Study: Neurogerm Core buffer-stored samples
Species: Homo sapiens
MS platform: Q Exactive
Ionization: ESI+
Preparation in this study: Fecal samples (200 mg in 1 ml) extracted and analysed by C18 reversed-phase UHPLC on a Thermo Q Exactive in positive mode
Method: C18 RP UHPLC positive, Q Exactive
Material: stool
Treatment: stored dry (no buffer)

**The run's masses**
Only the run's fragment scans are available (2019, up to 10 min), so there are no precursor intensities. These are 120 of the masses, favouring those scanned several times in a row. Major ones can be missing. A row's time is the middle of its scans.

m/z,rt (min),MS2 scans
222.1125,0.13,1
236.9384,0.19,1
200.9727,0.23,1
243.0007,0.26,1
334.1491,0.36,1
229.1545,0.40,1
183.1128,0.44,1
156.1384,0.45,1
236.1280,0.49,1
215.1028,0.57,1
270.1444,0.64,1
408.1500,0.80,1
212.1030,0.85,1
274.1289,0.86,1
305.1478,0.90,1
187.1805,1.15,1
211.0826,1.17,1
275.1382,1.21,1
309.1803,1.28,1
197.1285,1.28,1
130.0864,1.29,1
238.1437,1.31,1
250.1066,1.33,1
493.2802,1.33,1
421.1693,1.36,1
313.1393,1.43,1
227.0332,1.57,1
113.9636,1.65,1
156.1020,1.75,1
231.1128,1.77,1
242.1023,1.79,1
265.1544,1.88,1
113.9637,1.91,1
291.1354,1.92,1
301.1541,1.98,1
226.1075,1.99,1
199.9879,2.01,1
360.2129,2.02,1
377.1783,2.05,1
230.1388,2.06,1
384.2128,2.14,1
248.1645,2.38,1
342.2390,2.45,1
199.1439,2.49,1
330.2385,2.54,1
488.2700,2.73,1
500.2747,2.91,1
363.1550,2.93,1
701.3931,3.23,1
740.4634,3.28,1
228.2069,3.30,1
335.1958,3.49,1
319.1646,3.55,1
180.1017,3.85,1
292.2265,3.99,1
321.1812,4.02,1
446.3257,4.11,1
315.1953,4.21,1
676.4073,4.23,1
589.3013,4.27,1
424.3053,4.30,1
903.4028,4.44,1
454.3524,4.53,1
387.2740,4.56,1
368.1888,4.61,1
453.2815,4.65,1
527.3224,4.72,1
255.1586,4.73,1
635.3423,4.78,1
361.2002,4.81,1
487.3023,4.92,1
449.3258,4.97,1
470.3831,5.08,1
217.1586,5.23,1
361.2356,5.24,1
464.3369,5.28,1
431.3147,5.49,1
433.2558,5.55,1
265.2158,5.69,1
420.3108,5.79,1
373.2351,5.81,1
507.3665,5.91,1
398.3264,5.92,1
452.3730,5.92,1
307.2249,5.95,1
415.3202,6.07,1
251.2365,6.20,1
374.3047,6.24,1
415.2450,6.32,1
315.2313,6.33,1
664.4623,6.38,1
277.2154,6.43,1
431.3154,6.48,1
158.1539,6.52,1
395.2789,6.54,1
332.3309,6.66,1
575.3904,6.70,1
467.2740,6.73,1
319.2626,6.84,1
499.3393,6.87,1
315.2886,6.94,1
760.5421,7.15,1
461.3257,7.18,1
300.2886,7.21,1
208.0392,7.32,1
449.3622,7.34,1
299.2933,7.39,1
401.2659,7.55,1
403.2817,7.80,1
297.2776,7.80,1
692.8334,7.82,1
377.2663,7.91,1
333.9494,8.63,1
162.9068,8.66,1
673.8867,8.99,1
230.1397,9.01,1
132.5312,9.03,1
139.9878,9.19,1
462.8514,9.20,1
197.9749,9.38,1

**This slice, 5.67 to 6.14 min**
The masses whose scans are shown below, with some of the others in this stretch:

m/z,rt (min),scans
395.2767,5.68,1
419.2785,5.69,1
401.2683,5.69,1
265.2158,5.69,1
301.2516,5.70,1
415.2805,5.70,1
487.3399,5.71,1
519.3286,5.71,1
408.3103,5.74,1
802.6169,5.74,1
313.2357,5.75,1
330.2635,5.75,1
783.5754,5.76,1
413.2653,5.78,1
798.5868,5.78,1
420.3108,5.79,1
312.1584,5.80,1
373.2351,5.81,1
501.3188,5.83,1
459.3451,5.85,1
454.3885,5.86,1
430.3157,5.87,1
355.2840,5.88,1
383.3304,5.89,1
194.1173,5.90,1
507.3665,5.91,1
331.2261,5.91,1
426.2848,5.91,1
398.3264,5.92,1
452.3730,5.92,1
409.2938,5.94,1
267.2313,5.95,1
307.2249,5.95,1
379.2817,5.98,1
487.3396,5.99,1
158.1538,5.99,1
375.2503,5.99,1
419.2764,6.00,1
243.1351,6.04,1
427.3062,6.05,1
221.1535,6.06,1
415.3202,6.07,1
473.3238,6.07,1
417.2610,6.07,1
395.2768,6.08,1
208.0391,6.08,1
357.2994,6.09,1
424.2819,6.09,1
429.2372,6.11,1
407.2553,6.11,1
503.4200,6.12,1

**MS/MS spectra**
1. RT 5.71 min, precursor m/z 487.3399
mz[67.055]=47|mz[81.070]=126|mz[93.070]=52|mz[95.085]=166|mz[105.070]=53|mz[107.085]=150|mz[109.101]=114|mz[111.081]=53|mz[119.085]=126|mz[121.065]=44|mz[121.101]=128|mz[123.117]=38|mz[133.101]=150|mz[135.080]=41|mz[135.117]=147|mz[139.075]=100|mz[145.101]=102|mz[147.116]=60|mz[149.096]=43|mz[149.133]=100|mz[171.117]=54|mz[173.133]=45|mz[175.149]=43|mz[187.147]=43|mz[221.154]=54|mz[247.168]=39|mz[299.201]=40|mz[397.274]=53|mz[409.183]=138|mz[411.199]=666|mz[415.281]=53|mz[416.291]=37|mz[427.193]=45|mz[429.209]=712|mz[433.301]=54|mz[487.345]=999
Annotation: Fragments with one fitting formula: 173.133 C13H17+, 171.117 C13H15+, 149.133 C11H17+, 147.116 C11H15+, 145.101 C11H13+, 135.117 C10H15+, 133.101 C10H13+, 123.117 C9H15+, 121.101 C9H13+, 119.085 C9H11+, 111.081 C7H11O+, 109.101 C8H13+, 107.085 C8H11+, 105.070 C8H9+, 95.085 C7H11+, 93.070 C7H9+, 81.070 C6H9+, 67.055 C5H7+. No formula scored well. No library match.

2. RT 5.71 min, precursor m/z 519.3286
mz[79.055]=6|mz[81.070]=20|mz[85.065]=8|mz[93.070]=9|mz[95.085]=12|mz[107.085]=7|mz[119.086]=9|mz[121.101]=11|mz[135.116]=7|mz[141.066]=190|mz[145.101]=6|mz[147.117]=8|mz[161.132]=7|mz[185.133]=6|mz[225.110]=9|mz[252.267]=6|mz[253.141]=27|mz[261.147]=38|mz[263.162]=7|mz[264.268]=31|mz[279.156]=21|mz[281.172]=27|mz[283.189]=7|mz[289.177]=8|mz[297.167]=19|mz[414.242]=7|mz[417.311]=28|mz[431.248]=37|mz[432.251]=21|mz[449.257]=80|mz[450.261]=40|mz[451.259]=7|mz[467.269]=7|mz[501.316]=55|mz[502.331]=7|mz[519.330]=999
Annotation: Best ion formula, uncertain: C28H48NaO7+.

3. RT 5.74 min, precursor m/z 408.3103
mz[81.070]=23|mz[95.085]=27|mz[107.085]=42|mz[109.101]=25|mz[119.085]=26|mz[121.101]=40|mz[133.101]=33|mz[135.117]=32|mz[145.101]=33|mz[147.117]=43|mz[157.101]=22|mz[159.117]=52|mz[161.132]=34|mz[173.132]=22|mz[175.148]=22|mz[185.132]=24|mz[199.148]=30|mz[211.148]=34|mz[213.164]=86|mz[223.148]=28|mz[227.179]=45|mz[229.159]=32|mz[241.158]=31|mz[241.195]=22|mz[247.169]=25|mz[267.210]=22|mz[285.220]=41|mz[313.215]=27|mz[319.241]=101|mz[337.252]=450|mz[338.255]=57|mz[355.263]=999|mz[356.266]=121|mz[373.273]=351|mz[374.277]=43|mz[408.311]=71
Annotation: [M+NH4]+ of C24H38O4; a weak lead is 7alpha-hydroxy-3-oxo-5beta-cholan-24-oate, CC(CCC(=O)O)C1CCC2C3C(O)CC4CC(=O)CCC4(C)C3CCC12C or something close to it. Estimated probability 0.68. Class: Steroids and steroid derivatives.
Assigned peaks:
m/z 107.085 C8H11+
m/z 121.101 C9H13+
m/z 147.117 C11H15+
m/z 159.117 C12H15+
m/z 213.164 C16H21+
m/z 319.241 C24H31+
m/z 337.252 C24H33O+
m/z 355.263 C24H35O2+ loss of 2 H2O + NH3
m/z 373.273 C24H37O3+ loss of H2O + NH3
m/z 408.311 C24H42NO4+ (precursor)

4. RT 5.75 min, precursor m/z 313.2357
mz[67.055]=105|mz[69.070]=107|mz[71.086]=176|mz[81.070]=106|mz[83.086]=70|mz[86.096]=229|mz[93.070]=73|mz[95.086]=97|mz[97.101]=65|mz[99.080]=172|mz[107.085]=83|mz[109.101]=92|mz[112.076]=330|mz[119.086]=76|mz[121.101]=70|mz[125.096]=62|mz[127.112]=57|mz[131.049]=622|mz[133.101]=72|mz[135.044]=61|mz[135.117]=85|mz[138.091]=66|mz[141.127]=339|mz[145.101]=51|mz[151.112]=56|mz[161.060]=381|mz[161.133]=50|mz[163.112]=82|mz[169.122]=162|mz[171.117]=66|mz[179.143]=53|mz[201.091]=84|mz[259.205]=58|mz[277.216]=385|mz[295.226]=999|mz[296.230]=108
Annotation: Precursor loses H2O to 295.226, 2 H2O to 277.216. Fragments with one fitting formula: 135.117 C10H15+, 121.101 C9H13+, 109.101 C8H13+, 107.085 C8H11+, 97.101 C7H13+, 95.086 C7H11+, 93.070 C7H9+, 86.096 C5H12N+, 83.086 C6H11+, 81.070 C6H9+, 71.086 C5H11+, 69.070 C5H9+, 67.055 C5H7+. Often a marker: 86.096 (leucine or isoleucine immonium); isomers are possible. No formula scored well. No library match.

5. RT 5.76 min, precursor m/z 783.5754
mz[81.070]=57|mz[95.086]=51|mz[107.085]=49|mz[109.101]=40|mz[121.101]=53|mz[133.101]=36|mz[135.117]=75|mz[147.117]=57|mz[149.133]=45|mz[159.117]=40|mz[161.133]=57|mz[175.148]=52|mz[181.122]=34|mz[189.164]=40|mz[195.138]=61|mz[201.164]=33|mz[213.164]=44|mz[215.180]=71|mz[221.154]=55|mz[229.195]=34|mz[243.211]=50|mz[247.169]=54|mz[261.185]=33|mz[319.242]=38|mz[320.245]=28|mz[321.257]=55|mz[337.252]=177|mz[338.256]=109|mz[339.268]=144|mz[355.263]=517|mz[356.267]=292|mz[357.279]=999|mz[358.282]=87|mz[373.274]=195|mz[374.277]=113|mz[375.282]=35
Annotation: [M+H]+ of C48H78O8; a weak lead is CC(CCC(=O)O)C1CCC2C3C(O)CC4CC(OC(=O)CCC(C)C5CCC6C7C(O)CC8CC(O)CCC8(C)C7CC(O)C56C)CCC4(C)C3CCC12C or something close to it. Estimated probability 0.51.
Structure candidates for C48H78O8 [M+H]+, most likely first:
CC(CCC(=O)O)C1CCC2C3C(O)CC4CC(OC(=O)CCC(C)C5CCC6C7C(O)CC8CC(O)CCC8(C)C7CC(O)C56C)CCC4(C)C3CCC12C, p=38%
CC(CCC(=O)OC1CCC2(C)C(C1)CC(O)C1C2CC(O)C2(C)C(C(C)CCC(=O)O)CCC12)C1CCC2C3CCC4CC(O)CCC4(C)C3CC(O)C12C, p=10%
CC(CCC(=O)OC1CCC2(C)C(C1)CC(O)C1C2CC(O)C2(C)C(C(C)CCC(=O)O)CCC12)C1CCC2C3C(O)CC4CC(O)CCC4(C)C3CCC12C, p=7%
other, p=45%
Assigned peaks:
m/z 81.070 C6H9+
m/z 95.086 C7H11+
m/z 107.085 C8H11+
m/z 109.101 C8H13+
m/z 121.101 C9H13+
m/z 135.117 C10H15+
m/z 147.117 C11H15+
m/z 149.133 C11H17+
m/z 159.117 C12H15+
m/z 161.133 C12H17+
m/z 175.148 C13H19+
m/z 189.164 C14H21+
m/z 195.138 C12H19O2+
m/z 213.164 C16H21+
m/z 215.180 C16H23+
m/z 221.154 C14H21O2+
m/z 243.211 C18H27+
m/z 247.169 C16H23O2+
m/z 321.257 C24H33+
m/z 337.252 C24H33O+
m/z 339.268 C24H35O+
m/z 355.263 C24H35O2+
m/z 357.279 C24H37O2+
m/z 373.274 C24H37O3+

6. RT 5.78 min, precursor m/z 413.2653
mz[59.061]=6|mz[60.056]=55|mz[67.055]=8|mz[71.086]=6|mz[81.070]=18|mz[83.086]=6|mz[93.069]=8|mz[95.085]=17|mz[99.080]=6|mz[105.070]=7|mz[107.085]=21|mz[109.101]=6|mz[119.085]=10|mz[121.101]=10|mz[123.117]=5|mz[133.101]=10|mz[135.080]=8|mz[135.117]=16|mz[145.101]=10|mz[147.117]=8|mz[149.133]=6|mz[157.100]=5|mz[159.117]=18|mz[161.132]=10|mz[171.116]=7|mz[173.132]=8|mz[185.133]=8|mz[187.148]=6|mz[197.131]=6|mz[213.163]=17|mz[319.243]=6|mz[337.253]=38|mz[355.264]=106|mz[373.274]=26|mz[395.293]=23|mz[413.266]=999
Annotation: Likely formula C24H38O4 ([M+Na]+, ion C24H38NaO4+). Estimated probability 0.96. Class: Steroids and steroid derivatives.
Structure candidates for C24H38O4 [M+Na]+, most likely first:
Apocholic acid, CC(CCC(=O)O)C1CCC2=C3CCC4CC(O)CCC4(C)C3CC(O)C21C, p=21%
3a,7k-chenodeoxy-cholic-acid, CC(CCC(=O)O)C1CCC2C3C(=O)CC4CC(O)CCC4(C)C3CCC12C, p=19%
6beta-Hydroxy-3-oxo-5beta-cholan-24-oic Acid, CC(CCC(=O)O)C1CCC2C3CC(O)C4CC(=O)CCC4(C)C3CCC12C, p=6%
3beta-Hydroxy-11-oxo-5beta-cholan-24-oic Acid, CC(CCC(=O)O)C1CCC2C3CCC4CC(O)CCC4(C)C3C(=O)CC12C, p=6%
other, p=48%
Assigned peaks:
m/z 67.055 C5H7+
m/z 71.086 C5H11+
m/z 81.070 C6H9+
m/z 83.086 C6H11+
m/z 93.069 C7H9+
m/z 95.085 C7H11+
m/z 99.080 C6H11O+
m/z 105.070 C8H9+
m/z 107.085 C8H11+
m/z 109.101 C8H13+
m/z 119.085 C9H11+
m/z 121.101 C9H13+
m/z 123.117 C9H15+
m/z 133.101 C10H13+
m/z 135.080 C9H11O+
m/z 135.117 C10H15+
m/z 145.101 C11H13+
m/z 147.117 C11H15+
m/z 149.133 C11H17+
m/z 157.100 C12H13+
m/z 159.117 C12H15+
m/z 161.132 C12H17+
m/z 171.116 C13H15+
m/z 173.132 C13H17+
m/z 185.133 C14H17+
m/z 187.148 C14H19+
m/z 213.163 C16H21+
m/z 319.243 C24H31+
m/z 337.253 C24H33O+
m/z 355.264 C24H35O2+
m/z 373.274 C24H37O3+ loss of HNaO
m/z 413.266 C24H38NaO4+ (precursor)

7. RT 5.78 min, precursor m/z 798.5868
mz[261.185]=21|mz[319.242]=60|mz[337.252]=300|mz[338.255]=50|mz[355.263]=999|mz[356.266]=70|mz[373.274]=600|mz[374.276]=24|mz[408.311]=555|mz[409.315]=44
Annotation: Appears at about the same time as scan 3, and together they fit one molecule, C24H38O4, as [M+NH4]+ there and [2M+NH4]+ here. [2M+NH4]+ of C24H38O4; a weak lead is 7alpha-hydroxy-3-oxo-5beta-cholan-24-oate, CC(CCC(=O)O)C1CCC2C3C(O)CC4CC(=O)CCC4(C)C3CCC12C or something close to it. Estimated probability 0.64. Class: Steroids and steroid derivatives. This ion alone may not settle the call.
Assigned peaks:
m/z 319.242 C24H31+
m/z 337.252 C24H33O+
m/z 355.263 C24H35O2+
m/z 373.274 C24H37O3+
m/z 408.311 C24H42NO4+

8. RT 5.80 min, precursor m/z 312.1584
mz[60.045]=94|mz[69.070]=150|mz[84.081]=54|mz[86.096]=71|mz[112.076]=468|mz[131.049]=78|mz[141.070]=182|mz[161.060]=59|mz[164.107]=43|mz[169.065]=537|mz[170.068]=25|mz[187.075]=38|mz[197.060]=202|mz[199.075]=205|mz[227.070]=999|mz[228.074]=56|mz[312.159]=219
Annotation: Likely Piperettine, O=C(C=CC=CC=Cc1ccc2c(c1)OCO2)N1CCCCC1 (C19H21NO3, [M+H]+). Estimated probability 0.72. Class: Benzodioxoles.
Structure candidates for C19H21NO3 [M+H]+, most likely first:
Piperettine, O=C(C=CC=CC=Cc1ccc2c(c1)OCO2)N1CCCCC1, p=72%
other, p=28%
Assigned peaks:
m/z 60.045 C2H6NO+
m/z 69.070 C5H9+
m/z 84.081 C5H10N+ tetrahydropyridinium (piperidine type)
m/z 86.096 C5H12N+ (*N1CCCCC1)
m/z 112.076 C6H10NO+ (*C(=O)N1CCCCC1)
m/z 131.049 C9H7O+
m/z 141.070 C11H9+
m/z 161.060 C10H9O2+
m/z 164.107 C10H14NO+ (*C=CC=CC(=O)N1CCCCC1)
m/z 169.065 C12H9O+
m/z 197.060 C13H9O2+
m/z 199.075 C13H11O2+ (*C=CC=CC=Cc1ccc2c(c1)OCO2)
m/z 227.070 C14H11O3+ (*C(=O)C=CC=CC=Cc1ccc2c(c1)OCO2)
m/z 312.159 C19H22NO3+ (precursor)

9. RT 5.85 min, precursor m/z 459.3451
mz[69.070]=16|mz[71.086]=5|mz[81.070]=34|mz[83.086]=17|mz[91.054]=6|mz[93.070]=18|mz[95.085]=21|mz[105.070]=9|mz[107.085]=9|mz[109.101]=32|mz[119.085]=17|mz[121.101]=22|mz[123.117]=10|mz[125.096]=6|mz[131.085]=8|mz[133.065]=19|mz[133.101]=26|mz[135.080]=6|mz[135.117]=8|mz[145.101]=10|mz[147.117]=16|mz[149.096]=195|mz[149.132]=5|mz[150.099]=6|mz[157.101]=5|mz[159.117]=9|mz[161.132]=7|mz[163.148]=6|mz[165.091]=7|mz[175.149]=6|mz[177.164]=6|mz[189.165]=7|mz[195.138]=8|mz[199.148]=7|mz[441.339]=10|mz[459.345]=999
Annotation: [M+Na]+ of C27H48O4; probably 5beta-cholestane-3alpha,7alpha,12alpha,26-tetrol, CC(CO)CCCC(C)C1CCC2C3C(O)CC4CC(O)CCC4(C)C3CC(O)C12C or a near isomer. Estimated probability 0.76. Class: Steroids and steroid derivatives. This ion alone may not settle the call.
Assigned peaks:
m/z 69.070 C5H9+
m/z 81.070 C6H9+
m/z 83.086 C6H11+
m/z 93.070 C7H9+
m/z 95.085 C7H11+
m/z 105.070 C8H9+
m/z 107.085 C8H11+
m/z 109.101 C8H13+
m/z 119.085 C9H11+
m/z 121.101 C9H13+
m/z 123.117 C9H15+
m/z 133.065 C9H9O+
m/z 133.101 C10H13+
m/z 135.117 C10H15+
m/z 145.101 C11H13+
m/z 147.117 C11H15+
m/z 149.096 C10H13O+
m/z 159.117 C12H15+
m/z 459.345 C27H48NaO4+ (precursor)

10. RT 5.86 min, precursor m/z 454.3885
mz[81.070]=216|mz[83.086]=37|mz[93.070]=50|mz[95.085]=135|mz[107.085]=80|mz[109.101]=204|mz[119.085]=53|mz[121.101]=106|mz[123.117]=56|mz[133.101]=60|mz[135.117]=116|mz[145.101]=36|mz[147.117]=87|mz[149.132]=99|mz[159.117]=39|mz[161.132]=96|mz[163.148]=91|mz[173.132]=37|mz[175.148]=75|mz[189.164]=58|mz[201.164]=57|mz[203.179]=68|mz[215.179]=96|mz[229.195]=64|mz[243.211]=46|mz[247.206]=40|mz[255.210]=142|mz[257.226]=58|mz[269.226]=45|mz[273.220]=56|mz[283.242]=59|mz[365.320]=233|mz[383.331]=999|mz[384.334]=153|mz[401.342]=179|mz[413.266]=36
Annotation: Appears at about the same time as scan 9, and together they fit one molecule, C27H48O4, as [M+Na]+ there and [M+NH4]+ here. That would make the ion C27H52NO4+.
Structure candidates for C27H48O4 [M+NH4]+, most likely first:
Cholestane-3,7,12,25-tetrol, CC(CCCC(C)(C)O)C1CCC2C3C(O)CC4CC(O)CCC4(C)C3CC(O)C12C, p=11%
5beta-cholestane-3alpha,7alpha,12alpha,26-tetrol, CC(CO)CCCC(C)C1CCC2C3C(O)CC4CC(O)CCC4(C)C3CC(O)C12C, p=8%
5beta-cholestane-3alpha,7alpha,12alpha,24-tetrol, CC(C)C(O)CCC(C)C1CCC2C3C(O)CC4CC(O)CCC4(C)C3CC(O)C12C, p=5%
5beta-Cholestane-3alpha,7alpha,12alpha,23-tetrol, CC(C)CC(O)CC(C)C1CCC2C3C(O)CC4CC(O)CCC4(C)C3CC(O)C12C, p=3%
other, p=73%
Assigned peaks:
m/z 81.070 C6H9+
m/z 93.070 C7H9+
m/z 95.085 C7H11+
m/z 107.085 C8H11+
m/z 109.101 C8H13+
m/z 119.085 C9H11+
m/z 121.101 C9H13+
m/z 123.117 C9H15+
m/z 133.101 C10H13+
m/z 135.117 C10H15+
m/z 147.117 C11H15+
m/z 149.132 C11H17+
m/z 161.132 C12H17+
m/z 163.148 C12H19+
m/z 175.148 C13H19+
m/z 189.164 C14H21+
m/z 201.164 C15H21+
m/z 203.179 C15H23+
m/z 215.179 C16H23+
m/z 229.195 C17H25+
m/z 243.211 C18H27+
m/z 247.206 C17H27O+
m/z 365.320 C27H41+
m/z 383.331 C27H43O+
m/z 401.342 C27H45O2+ loss of 2 H2O + NH3

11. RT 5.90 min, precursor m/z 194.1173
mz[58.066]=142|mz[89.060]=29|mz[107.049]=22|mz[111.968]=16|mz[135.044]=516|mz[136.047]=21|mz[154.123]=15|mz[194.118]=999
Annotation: Tentatively (4-carboxyphenyl)methyl-trimethylazanium, C[N+](C)(C)Cc1ccc(C(=O)O)cc1 (C11H16NO2, [M]+). Estimated probability 0.57.
Structure candidates for C11H16NO2 [M]+, most likely first:
(4-carboxyphenyl)methyl-trimethylazanium, C[N+](C)(C)Cc1ccc(C(=O)O)cc1, p=57%
(3-carboxyphenyl)methyl-trimethylazanium, C[N+](C)(C)Cc1cccc(C(=O)O)c1, p=6%
other, p=37%
Assigned peaks:
m/z 58.066 C3H8N+
m/z 107.049 C7H7O+ loss of C4H9NO
m/z 135.044 C8H7O2+ loss of C3H9N
m/z 194.118 C11H16NO2+ (precursor)

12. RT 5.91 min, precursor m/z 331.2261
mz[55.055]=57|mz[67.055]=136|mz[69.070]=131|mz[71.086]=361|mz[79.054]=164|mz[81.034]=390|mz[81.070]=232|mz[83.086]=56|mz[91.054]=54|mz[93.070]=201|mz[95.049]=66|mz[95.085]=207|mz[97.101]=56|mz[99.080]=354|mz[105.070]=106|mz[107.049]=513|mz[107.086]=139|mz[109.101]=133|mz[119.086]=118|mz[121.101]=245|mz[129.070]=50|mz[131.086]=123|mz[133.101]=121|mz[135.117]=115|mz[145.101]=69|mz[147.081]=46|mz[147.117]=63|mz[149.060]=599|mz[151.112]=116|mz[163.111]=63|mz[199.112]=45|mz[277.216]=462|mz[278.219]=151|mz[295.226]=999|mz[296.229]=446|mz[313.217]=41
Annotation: The ion is C21H31O3+. Estimated probability 0.99.
Assigned peaks:
m/z 55.055 C4H7+
m/z 67.055 C5H7+
m/z 69.070 C5H9+
m/z 71.086 C5H11+
m/z 79.054 C6H7+
m/z 81.034 C5H5O+
m/z 81.070 C6H9+
m/z 83.086 C6H11+
m/z 91.054 C7H7+
m/z 93.070 C7H9+
m/z 95.049 C6H7O+
m/z 95.085 C7H11+
m/z 97.101 C7H13+
m/z 99.080 C6H11O+
m/z 105.070 C8H9+
m/z 107.049 C7H7O+
m/z 107.086 C8H11+
m/z 109.101 C8H13+
m/z 119.086 C9H11+
m/z 121.101 C9H13+
m/z 129.070 C10H9+
m/z 131.086 C10H11+
m/z 133.101 C10H13+
m/z 135.117 C10H15+
m/z 145.101 C11H13+
m/z 147.081 C10H11O+
m/z 147.117 C11H15+
m/z 149.060 C9H9O2+
m/z 151.112 C10H15O+
m/z 163.111 C11H15O+
m/z 199.112 C14H15O+
m/z 277.216 C18H29O2+ loss of C3H2O
m/z 313.217 C21H29O2+ loss of H2O

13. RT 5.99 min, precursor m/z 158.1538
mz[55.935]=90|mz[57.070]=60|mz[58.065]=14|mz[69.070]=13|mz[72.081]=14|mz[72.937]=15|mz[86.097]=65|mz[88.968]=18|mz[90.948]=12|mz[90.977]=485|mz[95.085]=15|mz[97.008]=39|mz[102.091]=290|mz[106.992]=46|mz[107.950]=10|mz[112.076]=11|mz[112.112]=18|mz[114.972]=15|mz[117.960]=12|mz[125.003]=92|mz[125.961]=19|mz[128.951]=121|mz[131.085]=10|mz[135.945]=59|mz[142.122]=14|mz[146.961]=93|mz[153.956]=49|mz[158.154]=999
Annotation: Likely formula C9H19NO ([M+H]+, ion C9H20NO+).

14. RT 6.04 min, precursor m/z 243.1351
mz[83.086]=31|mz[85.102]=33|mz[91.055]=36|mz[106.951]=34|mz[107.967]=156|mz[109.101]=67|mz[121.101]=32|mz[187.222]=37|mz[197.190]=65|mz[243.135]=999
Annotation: The ion is C14H20NaO2+. This ion alone may not settle the call.

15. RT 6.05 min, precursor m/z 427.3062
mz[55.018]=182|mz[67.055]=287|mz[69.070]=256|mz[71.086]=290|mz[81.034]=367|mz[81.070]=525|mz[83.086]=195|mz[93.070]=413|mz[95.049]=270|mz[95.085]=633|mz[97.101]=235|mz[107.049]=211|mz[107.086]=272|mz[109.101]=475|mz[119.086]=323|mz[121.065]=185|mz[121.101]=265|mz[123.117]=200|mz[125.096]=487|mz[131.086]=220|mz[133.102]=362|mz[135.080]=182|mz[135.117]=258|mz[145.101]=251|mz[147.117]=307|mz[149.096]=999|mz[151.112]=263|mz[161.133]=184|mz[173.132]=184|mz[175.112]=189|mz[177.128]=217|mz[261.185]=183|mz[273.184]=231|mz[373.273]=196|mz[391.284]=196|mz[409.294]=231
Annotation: Tentative formulas, best first: C24H43O6+, score 0.86; C25H39N4O2+, score 0.12. Top candidate: [M+H]+ of C24H42O6. Assuming C24H43O6+: fragment formulas: 409.294 C24H41O5+, 391.284 C24H39O4+, 373.273 C24H37O3+, 177.128 C12H17O+, 175.112 C12H15O+, 173.132 C13H17+, 161.133 C12H17+, 151.112 C10H15O+, 149.096 C10H13O+, 147.117 C11H15+, 145.101 C11H13+, 135.117 C10H15+, 135.080 C9H11O+, 133.102 C10H13+, 131.086 C10H11+, 125.096 C8H13O+, 123.117 C9H15+, 121.101 C9H13+, 121.065 C8H9O+, 119.086 C9H11+, 109.101 C8H13+, 107.086 C8H11+, 107.049 C7H7O+, 97.101 C7H13+, 95.085 C7H11+, 95.049 C6H7O+, 93.070 C7H9+, 83.086 C6H11+, 81.070 C6H9+, 81.034 C5H5O+, 71.086 C5H11+, 69.070 C5H9+, 67.055 C5H7+, 55.018 C3H3O+. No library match.

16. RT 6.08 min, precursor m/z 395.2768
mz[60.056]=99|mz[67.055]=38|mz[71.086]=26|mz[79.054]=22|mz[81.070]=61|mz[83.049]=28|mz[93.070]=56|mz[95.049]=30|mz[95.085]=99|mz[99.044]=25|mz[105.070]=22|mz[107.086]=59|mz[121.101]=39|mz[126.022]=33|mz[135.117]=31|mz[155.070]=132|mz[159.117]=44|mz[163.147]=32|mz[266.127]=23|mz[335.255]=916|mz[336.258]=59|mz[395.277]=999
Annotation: Likely formula C21H40O5 ([M+Na]+, ion C21H40NaO5+). Estimated probability 0.90.
Assigned peaks:
m/z 67.055 C5H7+
m/z 81.070 C6H9+
m/z 93.070 C7H9+
m/z 95.085 C7H11+
m/z 107.086 C8H11+
m/z 121.101 C9H13+
m/z 155.070 C8H11O3+
m/z 159.117 C12H15+
m/z 335.255 C19H36NaO3+ loss of C2H4O2
m/z 395.277 C21H40NaO5+ (precursor)

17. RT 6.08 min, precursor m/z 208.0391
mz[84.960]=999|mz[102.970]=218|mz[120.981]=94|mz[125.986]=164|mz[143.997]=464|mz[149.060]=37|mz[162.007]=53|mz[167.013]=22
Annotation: Reads as calcium adduct ion (CaC7H10N3O2+). Estimated probability 0.80.

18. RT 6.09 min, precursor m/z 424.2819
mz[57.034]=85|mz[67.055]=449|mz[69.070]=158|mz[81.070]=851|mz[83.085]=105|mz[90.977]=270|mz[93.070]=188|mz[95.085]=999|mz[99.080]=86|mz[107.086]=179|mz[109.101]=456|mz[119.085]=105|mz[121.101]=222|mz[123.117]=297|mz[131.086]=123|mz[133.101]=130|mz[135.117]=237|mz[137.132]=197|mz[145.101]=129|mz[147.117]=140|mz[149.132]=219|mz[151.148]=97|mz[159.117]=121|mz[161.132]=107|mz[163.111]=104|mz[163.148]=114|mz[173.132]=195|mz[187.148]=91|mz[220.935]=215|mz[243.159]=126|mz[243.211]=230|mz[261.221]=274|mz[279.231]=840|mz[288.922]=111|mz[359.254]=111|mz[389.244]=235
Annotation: Precursor loses H2O + NH3 to 389.244. Tentative formulas, best first: C20H43NO6P+, score 0.60; C27H38NO3+, score 0.08. Top candidate: [M+H]+ of C20H42NO6P. Assuming C20H43NO6P+: assigned product ions: 389.244 C20H38O5P+, 279.231 C18H31O2+, 261.221 C18H29O+, 243.211 C18H27+, 187.148 C14H19+, 173.132 C13H17+, 163.148 C12H19+, 163.111 C11H15O+, 161.132 C12H17+, 159.117 C12H15+, 151.148 C11H19+, 149.132 C11H17+, 147.117 C11H15+, 145.101 C11H13+, 137.132 C10H17+, 135.117 C10H15+, 133.101 C10H13+, 131.086 C10H11+, 123.117 C9H15+, 121.101 C9H13+, 119.085 C9H11+, 109.101 C8H13+, 107.086 C8H11+, 99.080 C6H11O+, 95.085 C7H11+, 93.070 C7H9+, 83.085 C6H11+, 81.070 C6H9+, 69.070 C5H9+, 67.055 C5H7+, 57.034 C3H5O+. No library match.

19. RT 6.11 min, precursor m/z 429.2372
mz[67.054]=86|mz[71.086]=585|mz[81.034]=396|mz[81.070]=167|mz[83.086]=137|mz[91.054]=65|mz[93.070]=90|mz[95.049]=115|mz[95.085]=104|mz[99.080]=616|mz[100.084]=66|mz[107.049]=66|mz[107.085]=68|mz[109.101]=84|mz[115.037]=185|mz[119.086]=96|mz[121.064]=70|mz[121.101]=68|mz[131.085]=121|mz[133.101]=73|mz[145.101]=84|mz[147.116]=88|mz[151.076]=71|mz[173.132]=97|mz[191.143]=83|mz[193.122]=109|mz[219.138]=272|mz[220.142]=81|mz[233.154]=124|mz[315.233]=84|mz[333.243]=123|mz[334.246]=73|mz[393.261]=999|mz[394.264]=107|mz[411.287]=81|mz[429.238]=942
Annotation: Precursor loses HCl to 393.261. Fragments with one fitting formula: 173.132 C13H17+, 147.116 C11H15+, 145.101 C11H13+, 133.101 C10H13+, 131.085 C10H11+, 121.101 C9H13+, 119.086 C9H11+, 109.101 C8H13+, 107.085 C8H11+, 95.085 C7H11+, 93.070 C7H9+, 91.054 C7H7+, 83.086 C6H11+, 81.070 C6H9+, 81.034 C5H5O+, 71.086 C5H11+, 67.054 C5H7+. No formula scored well. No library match.

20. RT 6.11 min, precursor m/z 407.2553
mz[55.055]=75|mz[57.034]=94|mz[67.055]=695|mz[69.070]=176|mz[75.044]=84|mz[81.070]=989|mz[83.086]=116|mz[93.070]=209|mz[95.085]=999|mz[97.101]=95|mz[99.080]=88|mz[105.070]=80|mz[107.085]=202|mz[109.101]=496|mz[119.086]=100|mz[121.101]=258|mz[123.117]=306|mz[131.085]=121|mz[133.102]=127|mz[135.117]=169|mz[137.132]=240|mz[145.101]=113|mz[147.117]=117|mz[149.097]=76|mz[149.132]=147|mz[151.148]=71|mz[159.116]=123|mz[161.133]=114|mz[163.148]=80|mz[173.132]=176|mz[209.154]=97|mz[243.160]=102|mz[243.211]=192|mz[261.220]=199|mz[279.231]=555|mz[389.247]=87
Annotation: Fragments with one fitting formula: 173.132 C13H17+, 163.148 C12H19+, 161.133 C12H17+, 159.116 C12H15+, 151.148 C11H19+, 149.132 C11H17+, 149.097 C10H13O+, 147.117 C11H15+, 145.101 C11H13+, 137.132 C10H17+, 135.117 C10H15+, 133.102 C10H13+, 131.085 C10H11+, 123.117 C9H15+, 121.101 C9H13+, 119.086 C9H11+, 109.101 C8H13+, 107.085 C8H11+, 105.070 C8H9+, 97.101 C7H13+, 95.085 C7H11+, 93.070 C7H9+, 83.086 C6H11+, 81.070 C6H9+, 75.044 C3H7O2+, 69.070 C5H9+, 67.055 C5H7+, 57.034 C3H5O+, 55.055 C4H7+. Tentative formulas, best first: C20H40O6P+, score 0.48; C27H35O3+, score 0.31; C22H35N2O5+, score 0.08. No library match.

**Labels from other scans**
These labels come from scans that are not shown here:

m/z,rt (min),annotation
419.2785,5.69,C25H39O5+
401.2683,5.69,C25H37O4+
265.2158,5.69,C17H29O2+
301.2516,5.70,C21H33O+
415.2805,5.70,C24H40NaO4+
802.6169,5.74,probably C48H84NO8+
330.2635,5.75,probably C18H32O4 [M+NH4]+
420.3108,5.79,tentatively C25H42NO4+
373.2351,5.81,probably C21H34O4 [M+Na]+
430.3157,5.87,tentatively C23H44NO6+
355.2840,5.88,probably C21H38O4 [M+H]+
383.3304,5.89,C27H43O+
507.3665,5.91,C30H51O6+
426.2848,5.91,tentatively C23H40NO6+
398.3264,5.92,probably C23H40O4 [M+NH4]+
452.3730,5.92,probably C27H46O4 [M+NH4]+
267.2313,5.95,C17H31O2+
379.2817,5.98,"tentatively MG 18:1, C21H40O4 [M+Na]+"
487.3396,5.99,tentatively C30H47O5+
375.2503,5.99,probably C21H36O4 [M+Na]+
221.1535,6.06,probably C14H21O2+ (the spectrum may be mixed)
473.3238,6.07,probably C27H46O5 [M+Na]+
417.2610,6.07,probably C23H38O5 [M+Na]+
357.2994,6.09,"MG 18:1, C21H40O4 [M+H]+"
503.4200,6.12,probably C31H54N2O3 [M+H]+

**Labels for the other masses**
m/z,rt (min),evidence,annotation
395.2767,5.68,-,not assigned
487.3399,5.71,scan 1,not assigned
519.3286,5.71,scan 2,tentatively C28H48NaO7+
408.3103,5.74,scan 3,"tentatively 7alpha-hydroxy-3-oxo-5beta-cholan-24-oate or an isomer, C24H38O4 [M+NH4]+"
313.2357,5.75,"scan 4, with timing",probably [M+H]+ of the molecule that gives 330.2635 (C18H32O4)
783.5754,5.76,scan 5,"tentatively CC(CCC(=O)O)C1CCC2C3C(O)CC4CC(OC(=O)CCC(C)C5CCC6C7C(O)CC8CC(O)CCC8(C)C7CC(O)C56C)CCC4(C)C3CCC12C or an isomer, C48H78O8 [M+H]+"
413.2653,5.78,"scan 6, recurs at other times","probably C24H38O4 [M+Na]+ (perhaps background, or a peak's tail)"
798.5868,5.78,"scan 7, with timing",probably [2M+NH4]+ of the molecule that gives 408.3103 (tentatively 7alpha-hydroxy-3-oxo-5beta-cholan-24-oate or an isomer)
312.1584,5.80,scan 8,"likely Piperettine, C19H21NO3 [M+H]+"
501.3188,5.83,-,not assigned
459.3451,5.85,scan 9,"likely 5beta-cholestane-3alpha,7alpha,12alpha,26-tetrol or an isomer, C27H48O4 [M+Na]+"
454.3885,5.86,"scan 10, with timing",probably [M+NH4]+ of the molecule that gives 459.3451 (C27H48O4)
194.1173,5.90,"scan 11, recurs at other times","tentatively (4-carboxyphenyl)methyl-trimethylazanium, C11H16NO2 [M]+, usually a lab contaminant (perhaps background, or a peak's tail)"
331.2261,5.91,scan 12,C21H31O3+
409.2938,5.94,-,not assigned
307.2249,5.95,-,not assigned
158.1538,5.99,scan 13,probably C9H19NO [M+H]+
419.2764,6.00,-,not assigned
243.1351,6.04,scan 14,probably C14H20NaO2+
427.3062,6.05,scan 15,not assigned
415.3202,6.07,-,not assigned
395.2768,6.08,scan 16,probably C21H40O5 [M+Na]+
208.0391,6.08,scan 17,probably a calcium adduct ion
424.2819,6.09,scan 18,not assigned
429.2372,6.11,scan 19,not assigned
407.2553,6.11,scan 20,not assigned

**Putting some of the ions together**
- At 5.74 min, 2 masses probably come from one molecule, tentatively 7alpha-hydroxy-3-oxo-5beta-cholan-24-oate or an isomer (C24H38O4): 408.3103 [M+NH4]+ and 798.5868 [2M+NH4]+.
- At 5.75 min, 2 masses probably come from one molecule, C18H32O4: 330.2635 [M+NH4]+ and 313.2357 [M+H]+.
- At 5.85 min, 2 masses probably come from one molecule, likely 5beta-cholestane-3alpha,7alpha,12alpha,26-tetrol or an isomer (C27H48O4): 459.3451 [M+Na]+ and 454.3885 [M+NH4]+.